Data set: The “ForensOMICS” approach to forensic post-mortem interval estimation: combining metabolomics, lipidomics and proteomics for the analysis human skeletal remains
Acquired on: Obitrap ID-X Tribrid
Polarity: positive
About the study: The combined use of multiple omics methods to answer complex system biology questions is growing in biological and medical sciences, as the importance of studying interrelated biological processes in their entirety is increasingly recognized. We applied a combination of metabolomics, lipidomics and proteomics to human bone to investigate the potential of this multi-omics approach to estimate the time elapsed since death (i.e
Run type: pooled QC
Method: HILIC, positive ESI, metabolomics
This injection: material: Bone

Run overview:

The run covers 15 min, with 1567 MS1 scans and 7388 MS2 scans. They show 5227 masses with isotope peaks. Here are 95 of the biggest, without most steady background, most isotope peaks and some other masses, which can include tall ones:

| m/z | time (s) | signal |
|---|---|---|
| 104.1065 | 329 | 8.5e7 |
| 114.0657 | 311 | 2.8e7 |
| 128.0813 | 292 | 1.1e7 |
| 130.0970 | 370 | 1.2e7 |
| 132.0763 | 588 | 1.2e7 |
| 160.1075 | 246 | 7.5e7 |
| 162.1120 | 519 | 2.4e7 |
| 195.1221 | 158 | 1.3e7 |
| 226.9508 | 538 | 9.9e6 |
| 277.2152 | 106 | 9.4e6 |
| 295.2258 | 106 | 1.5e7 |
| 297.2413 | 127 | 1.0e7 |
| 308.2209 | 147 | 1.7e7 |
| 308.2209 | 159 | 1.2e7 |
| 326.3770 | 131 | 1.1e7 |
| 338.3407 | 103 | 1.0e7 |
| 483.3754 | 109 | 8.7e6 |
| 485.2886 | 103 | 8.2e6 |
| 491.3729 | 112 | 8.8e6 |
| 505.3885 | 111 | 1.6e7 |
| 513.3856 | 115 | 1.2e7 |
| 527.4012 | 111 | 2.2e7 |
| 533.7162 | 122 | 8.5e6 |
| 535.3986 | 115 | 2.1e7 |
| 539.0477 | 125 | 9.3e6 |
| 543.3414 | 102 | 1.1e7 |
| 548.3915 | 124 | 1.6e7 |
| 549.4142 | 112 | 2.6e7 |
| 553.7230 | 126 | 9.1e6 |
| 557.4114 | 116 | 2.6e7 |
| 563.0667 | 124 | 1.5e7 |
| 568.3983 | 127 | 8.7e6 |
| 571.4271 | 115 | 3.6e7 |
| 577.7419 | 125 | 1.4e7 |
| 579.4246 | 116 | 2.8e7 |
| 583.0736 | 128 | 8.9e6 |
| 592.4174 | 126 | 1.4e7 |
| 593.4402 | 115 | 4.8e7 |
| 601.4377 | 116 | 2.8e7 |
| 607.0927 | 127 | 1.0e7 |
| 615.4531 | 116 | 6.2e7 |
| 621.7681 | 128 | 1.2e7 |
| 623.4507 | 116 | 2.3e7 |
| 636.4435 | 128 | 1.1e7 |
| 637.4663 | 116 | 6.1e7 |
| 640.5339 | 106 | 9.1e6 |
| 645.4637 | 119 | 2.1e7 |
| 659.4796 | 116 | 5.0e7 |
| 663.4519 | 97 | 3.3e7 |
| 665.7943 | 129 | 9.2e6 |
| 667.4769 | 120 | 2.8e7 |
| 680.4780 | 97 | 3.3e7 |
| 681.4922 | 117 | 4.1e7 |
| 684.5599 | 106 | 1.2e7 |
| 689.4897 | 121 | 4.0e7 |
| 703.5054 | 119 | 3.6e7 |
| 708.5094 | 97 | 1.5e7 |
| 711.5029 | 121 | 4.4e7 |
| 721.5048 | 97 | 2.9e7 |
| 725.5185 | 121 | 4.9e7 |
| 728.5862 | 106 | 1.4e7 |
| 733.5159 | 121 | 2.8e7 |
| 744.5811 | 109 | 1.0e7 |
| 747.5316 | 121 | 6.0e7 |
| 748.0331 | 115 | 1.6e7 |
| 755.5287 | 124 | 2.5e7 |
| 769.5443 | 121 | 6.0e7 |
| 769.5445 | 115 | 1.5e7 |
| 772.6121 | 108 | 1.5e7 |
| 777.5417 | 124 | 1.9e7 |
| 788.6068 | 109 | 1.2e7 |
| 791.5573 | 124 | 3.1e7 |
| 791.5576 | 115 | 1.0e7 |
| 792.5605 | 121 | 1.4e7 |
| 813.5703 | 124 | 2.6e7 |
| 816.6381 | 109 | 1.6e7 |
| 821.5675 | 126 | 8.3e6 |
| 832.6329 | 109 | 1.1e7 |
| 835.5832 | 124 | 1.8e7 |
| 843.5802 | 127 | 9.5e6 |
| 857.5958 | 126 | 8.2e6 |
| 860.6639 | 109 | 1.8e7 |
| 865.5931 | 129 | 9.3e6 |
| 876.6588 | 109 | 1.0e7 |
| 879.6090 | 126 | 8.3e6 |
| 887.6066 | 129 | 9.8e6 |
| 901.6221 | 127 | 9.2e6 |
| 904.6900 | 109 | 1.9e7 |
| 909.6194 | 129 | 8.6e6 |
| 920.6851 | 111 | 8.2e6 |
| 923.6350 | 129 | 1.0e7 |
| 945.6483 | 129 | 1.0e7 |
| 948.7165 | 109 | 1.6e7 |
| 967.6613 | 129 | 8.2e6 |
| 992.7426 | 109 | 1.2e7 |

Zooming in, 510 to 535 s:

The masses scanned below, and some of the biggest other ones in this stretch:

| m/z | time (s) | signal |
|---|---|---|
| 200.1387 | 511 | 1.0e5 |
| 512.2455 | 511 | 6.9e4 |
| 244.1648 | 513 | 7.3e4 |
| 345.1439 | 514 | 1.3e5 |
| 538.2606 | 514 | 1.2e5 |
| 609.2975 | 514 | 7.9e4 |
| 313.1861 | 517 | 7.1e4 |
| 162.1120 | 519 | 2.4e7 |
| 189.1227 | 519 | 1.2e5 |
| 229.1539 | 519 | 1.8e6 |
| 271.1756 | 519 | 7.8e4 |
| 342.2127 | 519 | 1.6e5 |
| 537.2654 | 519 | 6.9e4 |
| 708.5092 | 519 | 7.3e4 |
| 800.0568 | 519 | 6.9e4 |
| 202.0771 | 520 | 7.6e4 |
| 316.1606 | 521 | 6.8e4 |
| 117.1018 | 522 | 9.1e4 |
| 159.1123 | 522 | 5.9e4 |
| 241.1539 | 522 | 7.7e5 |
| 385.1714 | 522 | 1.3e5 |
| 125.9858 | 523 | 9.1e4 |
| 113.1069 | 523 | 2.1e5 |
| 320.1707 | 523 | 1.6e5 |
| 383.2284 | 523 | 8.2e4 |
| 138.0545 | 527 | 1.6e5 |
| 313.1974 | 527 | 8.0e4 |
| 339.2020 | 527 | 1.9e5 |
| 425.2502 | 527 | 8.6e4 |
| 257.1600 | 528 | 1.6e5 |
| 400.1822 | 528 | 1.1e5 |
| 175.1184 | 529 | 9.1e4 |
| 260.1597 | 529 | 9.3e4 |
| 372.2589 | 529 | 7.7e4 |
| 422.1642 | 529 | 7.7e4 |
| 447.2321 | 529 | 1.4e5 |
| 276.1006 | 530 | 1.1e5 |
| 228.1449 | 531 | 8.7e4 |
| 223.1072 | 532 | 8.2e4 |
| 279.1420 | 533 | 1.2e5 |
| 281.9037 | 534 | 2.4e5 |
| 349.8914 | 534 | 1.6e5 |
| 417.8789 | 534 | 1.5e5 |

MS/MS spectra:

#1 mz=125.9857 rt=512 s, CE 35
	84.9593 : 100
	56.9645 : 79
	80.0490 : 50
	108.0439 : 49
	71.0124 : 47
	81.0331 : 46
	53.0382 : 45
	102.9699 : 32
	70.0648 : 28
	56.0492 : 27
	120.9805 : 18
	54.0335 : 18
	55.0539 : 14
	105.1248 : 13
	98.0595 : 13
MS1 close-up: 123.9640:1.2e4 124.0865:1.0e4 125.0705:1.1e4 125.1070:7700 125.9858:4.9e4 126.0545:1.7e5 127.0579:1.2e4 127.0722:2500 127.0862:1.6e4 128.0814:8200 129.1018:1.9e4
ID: No formula scored well. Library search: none. The spectrum may be mixed.

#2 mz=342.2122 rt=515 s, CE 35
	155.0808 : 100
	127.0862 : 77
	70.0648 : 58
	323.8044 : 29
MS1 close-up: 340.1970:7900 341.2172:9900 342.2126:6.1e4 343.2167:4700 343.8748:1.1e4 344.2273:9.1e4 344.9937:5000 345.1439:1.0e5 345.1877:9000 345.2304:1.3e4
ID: Ion formula probably C15H28N5O4+.
Peaks: m/z 70.0648 C4H8N+; m/z 127.0862 C6H11N2O+; m/z 155.0808 C7H11N2O2+

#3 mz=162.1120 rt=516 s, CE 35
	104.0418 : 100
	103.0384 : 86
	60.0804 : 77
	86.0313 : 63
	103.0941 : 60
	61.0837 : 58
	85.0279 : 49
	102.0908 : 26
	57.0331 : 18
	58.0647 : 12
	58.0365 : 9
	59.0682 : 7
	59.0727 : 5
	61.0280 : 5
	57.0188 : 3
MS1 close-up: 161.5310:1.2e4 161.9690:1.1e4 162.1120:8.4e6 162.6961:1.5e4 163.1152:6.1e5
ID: Ion formula C7H16NO3+; adduct and structure open. Some main peaks are unassigned, so the spectrum may be mixed.

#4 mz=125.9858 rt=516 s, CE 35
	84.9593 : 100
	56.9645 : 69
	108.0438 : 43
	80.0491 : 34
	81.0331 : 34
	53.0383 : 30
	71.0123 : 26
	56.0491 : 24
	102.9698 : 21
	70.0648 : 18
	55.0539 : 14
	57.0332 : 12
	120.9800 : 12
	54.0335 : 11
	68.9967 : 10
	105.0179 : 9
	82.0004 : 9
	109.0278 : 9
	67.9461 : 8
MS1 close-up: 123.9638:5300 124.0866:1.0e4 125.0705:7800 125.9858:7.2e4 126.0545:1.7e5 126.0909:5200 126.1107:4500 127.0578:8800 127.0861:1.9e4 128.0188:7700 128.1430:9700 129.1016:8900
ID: No formula scored well. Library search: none. The spectrum may be mixed.

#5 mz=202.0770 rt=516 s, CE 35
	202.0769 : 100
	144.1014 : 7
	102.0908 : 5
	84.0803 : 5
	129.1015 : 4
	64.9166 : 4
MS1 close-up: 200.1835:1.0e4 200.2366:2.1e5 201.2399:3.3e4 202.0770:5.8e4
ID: Ion formula probably C2H12N5O6+. Possibly formed in the source.

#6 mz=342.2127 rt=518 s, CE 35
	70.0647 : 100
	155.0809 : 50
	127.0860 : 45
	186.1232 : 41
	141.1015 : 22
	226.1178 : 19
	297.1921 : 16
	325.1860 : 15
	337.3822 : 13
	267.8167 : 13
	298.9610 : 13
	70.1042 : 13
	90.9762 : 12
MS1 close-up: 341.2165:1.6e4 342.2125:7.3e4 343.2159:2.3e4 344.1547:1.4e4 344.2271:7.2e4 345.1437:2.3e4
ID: Ion C15H28N5O4+, likely [M+H]+ of C15H27N5O4; structure open. Likely class: Polypeptides.
Peaks: m/z 70.0647 C4H8N+; m/z 127.0860 C6H11N2O+; m/z 141.1015 C7H13N2O+; m/z 155.0809 C7H11N2O2+; m/z 186.1232 C8H16N3O2+; m/z 226.1178 C10H16N3O3+; m/z 325.1860 C15H25N4O4+ loss of NH3

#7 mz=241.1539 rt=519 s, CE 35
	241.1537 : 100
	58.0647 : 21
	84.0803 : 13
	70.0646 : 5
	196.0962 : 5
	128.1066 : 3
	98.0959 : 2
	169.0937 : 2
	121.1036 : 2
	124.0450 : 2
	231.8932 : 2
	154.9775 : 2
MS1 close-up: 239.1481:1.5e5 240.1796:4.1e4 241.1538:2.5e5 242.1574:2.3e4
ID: Ion formula C12H21N2O3+; adduct and structure open. Likely class: Carboxylic acids and derivatives.
Peaks: m/z 58.0647 C3H8N+; m/z 70.0646 C4H8N+; m/z 84.0803 C5H10N+; m/z 98.0959 C6H12N+; m/z 128.1066 C7H14NO+; m/z 196.0962 C10H14NO3+ loss of C2H7N; m/z 241.1537 precursor

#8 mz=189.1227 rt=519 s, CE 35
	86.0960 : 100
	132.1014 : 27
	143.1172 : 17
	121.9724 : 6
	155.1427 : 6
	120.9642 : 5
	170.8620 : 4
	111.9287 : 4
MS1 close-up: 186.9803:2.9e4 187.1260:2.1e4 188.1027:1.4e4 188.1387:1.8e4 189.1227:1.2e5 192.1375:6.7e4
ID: Ion C8H17N2O3+, likely [M+H]+ of C8H16N2O3; structure open. Likely class: Carboxylic acids and derivatives.
Structure candidates for C8H16N2O3 [M+H]+, most likely first: Gly-Ile, CCC(C)C(NC(=O)CN)C(=O)O, p=15%; Gly-Leu, CC(C)CC(NC(=O)CN)C(=O)O, p=12%; other, p=73%
Peaks: m/z 86.0960 C5H12N+; m/z 132.1014 C6H14NO2+ loss of C2H3NO; m/z 143.1172 C7H15N2O+ loss of CH2O2

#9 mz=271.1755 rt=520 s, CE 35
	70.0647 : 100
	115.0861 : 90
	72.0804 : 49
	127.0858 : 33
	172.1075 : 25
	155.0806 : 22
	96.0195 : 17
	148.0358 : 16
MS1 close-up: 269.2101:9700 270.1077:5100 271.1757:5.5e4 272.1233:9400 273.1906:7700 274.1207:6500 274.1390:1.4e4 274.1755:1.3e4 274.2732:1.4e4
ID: Ion C12H23N4O3+, likely [M+H]+ of C12H22N4O3; structure open. Likely class: Polypeptides.
Structure candidates for C12H22N4O3 [M+H]+, most likely first: CC(C)C(N)C(=O)NCC(=O)N1CCCC1C(N)=O (in silico), p=21%; other, p=79%
Peaks: m/z 70.0647 C4H8N+; m/z 72.0804 C4H10N+; m/z 96.0195 C3H2N3O+; m/z 115.0861 C5H11N2O+; m/z 127.0858 C6H11N2O+; m/z 155.0806 C7H11N2O2+; m/z 172.1075 C7H14N3O2+ loss of C5H9NO

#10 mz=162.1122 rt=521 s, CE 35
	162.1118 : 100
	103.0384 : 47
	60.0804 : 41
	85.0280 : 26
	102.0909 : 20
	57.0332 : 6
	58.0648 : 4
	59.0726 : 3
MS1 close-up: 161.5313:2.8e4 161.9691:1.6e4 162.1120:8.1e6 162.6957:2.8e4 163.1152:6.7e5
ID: Ion formula C7H16NO3+; adduct and structure open. Likely class: Organonitrogen compounds.
Peaks: m/z 57.0332 C3H5O+; m/z 58.0648 C3H8N+; m/z 60.0804 C3H10N+; m/z 85.0280 C4H5O2+; m/z 102.0909 C5H12NO+ loss of C2H4O2; m/z 103.0384 C4H7O3+ loss of C3H9N; m/z 162.1118 precursor

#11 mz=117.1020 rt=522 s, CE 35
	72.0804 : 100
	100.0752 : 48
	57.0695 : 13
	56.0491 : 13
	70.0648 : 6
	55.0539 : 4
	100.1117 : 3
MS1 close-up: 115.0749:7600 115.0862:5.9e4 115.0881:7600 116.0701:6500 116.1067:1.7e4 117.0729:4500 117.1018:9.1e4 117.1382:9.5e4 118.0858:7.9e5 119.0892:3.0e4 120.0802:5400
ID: Ion formula C5H13N2O+; adduct and structure open.
Structure candidates for C5H12N2O [M+H]+, most likely first: N-(4-aminobutyl)formamide, NCCCCNC=O (in silico), p=13%; other, p=87%
Peaks: m/z 56.0491 C3H6N+ loss of C2H7NO; m/z 57.0695 C4H9+ loss of CH4N2O; m/z 70.0648 C4H8N+ loss of CH5NO; m/z 72.0804 C4H10N+ loss of CH3NO; m/z 100.0752 C5H10NO+ loss of NH3

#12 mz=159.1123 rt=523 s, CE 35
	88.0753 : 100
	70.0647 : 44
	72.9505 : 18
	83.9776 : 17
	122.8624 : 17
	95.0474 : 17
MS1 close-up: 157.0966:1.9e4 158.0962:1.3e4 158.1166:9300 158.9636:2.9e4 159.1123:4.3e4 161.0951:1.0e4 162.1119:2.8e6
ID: Ion formula C7H15N2O2+; adduct and structure open.
Peaks: m/z 70.0647 C4H8N+ loss of C3H7NO2; m/z 88.0753 C4H10NO+ loss of C3H5NO

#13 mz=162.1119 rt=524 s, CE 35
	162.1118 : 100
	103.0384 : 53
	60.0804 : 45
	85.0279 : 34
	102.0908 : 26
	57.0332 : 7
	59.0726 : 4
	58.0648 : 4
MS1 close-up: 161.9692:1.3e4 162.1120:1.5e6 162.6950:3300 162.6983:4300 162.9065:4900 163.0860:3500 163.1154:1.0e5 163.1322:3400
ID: Ion formula C7H16NO3+; adduct and structure open. Likely class: Organonitrogen compounds.
Peaks: m/z 57.0332 C3H5O+; m/z 58.0648 C3H8N+; m/z 60.0804 C3H10N+; m/z 85.0279 C4H5O2+; m/z 102.0908 C5H12NO+ loss of C2H4O2; m/z 103.0384 C4H7O3+ loss of C3H9N; m/z 162.1118 precursor

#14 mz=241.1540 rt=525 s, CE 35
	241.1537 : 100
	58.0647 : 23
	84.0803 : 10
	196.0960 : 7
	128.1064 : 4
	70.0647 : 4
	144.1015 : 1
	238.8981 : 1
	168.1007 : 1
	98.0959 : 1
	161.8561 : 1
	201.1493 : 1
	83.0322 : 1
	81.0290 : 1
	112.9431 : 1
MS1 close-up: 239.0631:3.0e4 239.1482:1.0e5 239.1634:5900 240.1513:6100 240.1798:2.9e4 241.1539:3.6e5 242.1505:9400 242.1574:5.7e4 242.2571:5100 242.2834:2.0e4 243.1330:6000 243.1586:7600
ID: Ion formula C12H21N2O3+; adduct and structure open. Likely class: Carboxylic acids and derivatives.
Peaks: m/z 58.0647 C3H8N+; m/z 70.0647 C4H8N+; m/z 84.0803 C5H10N+; m/z 98.0959 C6H12N+; m/z 128.1064 C7H14NO+; m/z 144.1015 C7H14NO2+ loss of C5H7NO; m/z 168.1007 C9H14NO2+ loss of C3H7NO; m/z 196.0960 C10H14NO3+ loss of C2H7N; m/z 241.1537 precursor

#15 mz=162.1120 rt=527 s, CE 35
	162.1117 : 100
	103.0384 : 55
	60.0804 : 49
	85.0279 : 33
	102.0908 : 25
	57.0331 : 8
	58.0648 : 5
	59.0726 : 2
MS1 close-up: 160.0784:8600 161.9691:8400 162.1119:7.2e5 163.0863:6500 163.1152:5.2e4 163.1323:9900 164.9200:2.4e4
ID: Ion formula C7H16NO3+; adduct and structure open. Likely class: Organonitrogen compounds.
Peaks: m/z 57.0331 C3H5O+; m/z 58.0648 C3H8N+; m/z 60.0804 C3H10N+; m/z 85.0279 C4H5O2+; m/z 102.0908 C5H12NO+ loss of C2H4O2; m/z 103.0384 C4H7O3+ loss of C3H9N; m/z 162.1117 precursor

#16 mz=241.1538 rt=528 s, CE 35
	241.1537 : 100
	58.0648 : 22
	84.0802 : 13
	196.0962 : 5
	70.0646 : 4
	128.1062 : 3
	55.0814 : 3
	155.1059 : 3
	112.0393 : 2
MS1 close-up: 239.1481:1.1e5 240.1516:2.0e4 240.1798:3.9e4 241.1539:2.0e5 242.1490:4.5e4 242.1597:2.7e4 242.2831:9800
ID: Ion formula C12H21N2O3+; adduct and structure open. Likely class: Carboxylic acids and derivatives.
Peaks: m/z 58.0648 C3H8N+; m/z 70.0646 C4H8N+; m/z 84.0802 C5H10N+; m/z 112.0393 C5H6NO2+; m/z 128.1062 C7H14NO+; m/z 155.1059 C9H15O2+ loss of C3H6N2O; m/z 196.0962 C10H14NO3+ loss of C2H7N; m/z 241.1537 precursor

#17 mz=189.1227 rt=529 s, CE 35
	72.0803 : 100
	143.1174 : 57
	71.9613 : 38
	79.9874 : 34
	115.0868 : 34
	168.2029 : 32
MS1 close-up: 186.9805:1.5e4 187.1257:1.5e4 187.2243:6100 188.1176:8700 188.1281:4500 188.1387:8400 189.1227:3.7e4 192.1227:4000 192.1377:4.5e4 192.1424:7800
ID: Ion formula C8H17N2O3+; adduct and structure open. Likely class: Carboxylic acids and derivatives.
Structure candidates for C8H16N2O3 [M+H]+, most likely first: Val-L-Ala, CC(NC(=O)C(N)C(C)C)C(=O)O, p=20%; Ala-Val, CC(N)C(=O)NC(C(=O)O)C(C)C, p=18%; other, p=62%
Peaks: m/z 72.0803 C4H10N+; m/z 115.0868 C5H11N2O+ loss of C3H6O2; m/z 143.1174 C7H15N2O+ loss of CH2O2

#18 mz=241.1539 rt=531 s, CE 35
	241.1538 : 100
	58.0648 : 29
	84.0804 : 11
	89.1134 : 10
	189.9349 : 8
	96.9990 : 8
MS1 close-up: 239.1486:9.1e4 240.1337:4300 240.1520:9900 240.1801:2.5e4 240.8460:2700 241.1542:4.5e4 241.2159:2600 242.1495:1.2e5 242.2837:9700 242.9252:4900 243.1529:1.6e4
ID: Ion formula probably C12H21N2O3+.
Peaks: m/z 58.0648 C3H8N+; m/z 84.0804 C5H10N+; m/z 241.1538 precursor

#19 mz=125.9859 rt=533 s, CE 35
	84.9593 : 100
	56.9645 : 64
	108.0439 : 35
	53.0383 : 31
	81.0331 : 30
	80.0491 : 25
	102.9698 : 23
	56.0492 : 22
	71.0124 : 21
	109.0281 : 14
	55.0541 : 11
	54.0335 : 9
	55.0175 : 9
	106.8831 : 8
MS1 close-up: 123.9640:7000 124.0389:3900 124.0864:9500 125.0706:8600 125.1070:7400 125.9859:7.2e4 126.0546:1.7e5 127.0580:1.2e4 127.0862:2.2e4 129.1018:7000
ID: No formula scored well. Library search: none. The spectrum may be mixed.

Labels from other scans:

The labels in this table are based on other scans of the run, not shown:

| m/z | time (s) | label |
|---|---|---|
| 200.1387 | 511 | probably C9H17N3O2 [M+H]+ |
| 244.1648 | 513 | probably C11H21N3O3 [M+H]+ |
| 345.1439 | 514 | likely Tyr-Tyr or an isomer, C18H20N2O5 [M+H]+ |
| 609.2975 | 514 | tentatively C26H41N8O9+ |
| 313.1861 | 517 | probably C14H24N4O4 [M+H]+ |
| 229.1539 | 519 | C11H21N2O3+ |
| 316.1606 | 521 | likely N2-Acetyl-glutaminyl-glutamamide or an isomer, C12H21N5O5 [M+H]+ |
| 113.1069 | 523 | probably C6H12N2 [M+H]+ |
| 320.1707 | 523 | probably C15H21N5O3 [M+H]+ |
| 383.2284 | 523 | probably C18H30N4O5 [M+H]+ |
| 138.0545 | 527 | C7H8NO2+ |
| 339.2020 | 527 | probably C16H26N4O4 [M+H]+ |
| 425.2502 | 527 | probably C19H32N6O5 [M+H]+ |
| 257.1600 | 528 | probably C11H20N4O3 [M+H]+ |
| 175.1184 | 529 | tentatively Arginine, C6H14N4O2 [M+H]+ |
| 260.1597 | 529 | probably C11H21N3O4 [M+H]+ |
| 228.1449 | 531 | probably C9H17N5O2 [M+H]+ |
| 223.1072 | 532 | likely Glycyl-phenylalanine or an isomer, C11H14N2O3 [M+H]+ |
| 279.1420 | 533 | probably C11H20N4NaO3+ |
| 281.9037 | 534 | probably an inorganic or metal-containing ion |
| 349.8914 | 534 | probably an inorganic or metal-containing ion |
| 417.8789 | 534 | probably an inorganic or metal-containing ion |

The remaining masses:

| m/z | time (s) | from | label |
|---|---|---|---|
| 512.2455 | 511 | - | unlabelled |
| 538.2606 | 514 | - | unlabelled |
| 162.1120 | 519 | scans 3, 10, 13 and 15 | probably C7H16NO3+ (the spectrum may be mixed) |
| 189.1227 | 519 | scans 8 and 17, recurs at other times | probably C8H16N2O3 [M+H]+ (perhaps background, or a peak's tail) |
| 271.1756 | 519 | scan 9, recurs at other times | probably C12H22N4O3 [M+H]+ (perhaps background, or a peak's tail) |
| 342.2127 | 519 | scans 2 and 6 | probably C15H27N5O4 [M+H]+ |
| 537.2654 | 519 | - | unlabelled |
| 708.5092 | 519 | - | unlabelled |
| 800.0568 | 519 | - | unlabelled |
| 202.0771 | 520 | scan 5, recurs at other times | tentatively C2H12N5O6+ (perhaps background, or a peak's tail) |
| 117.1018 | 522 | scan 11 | C5H13N2O+ |
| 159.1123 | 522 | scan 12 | C7H15N2O2+ |
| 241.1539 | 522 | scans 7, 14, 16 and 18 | C12H21N2O3+ |
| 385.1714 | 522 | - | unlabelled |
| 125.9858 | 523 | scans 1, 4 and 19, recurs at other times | unlabelled (perhaps background, or a peak's tail) |
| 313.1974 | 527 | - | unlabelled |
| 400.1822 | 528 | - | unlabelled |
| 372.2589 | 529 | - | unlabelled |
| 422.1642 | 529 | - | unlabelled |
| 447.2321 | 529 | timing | probably [M+Na]+ of the molecule that gives 425.2502 (C19H32N6O5) |
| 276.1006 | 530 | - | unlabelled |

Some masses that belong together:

- At 527 s, 2 masses probably come from one molecule, C19H32N6O5: 425.2502 [M+H]+ and 447.2321 [M+Na]+.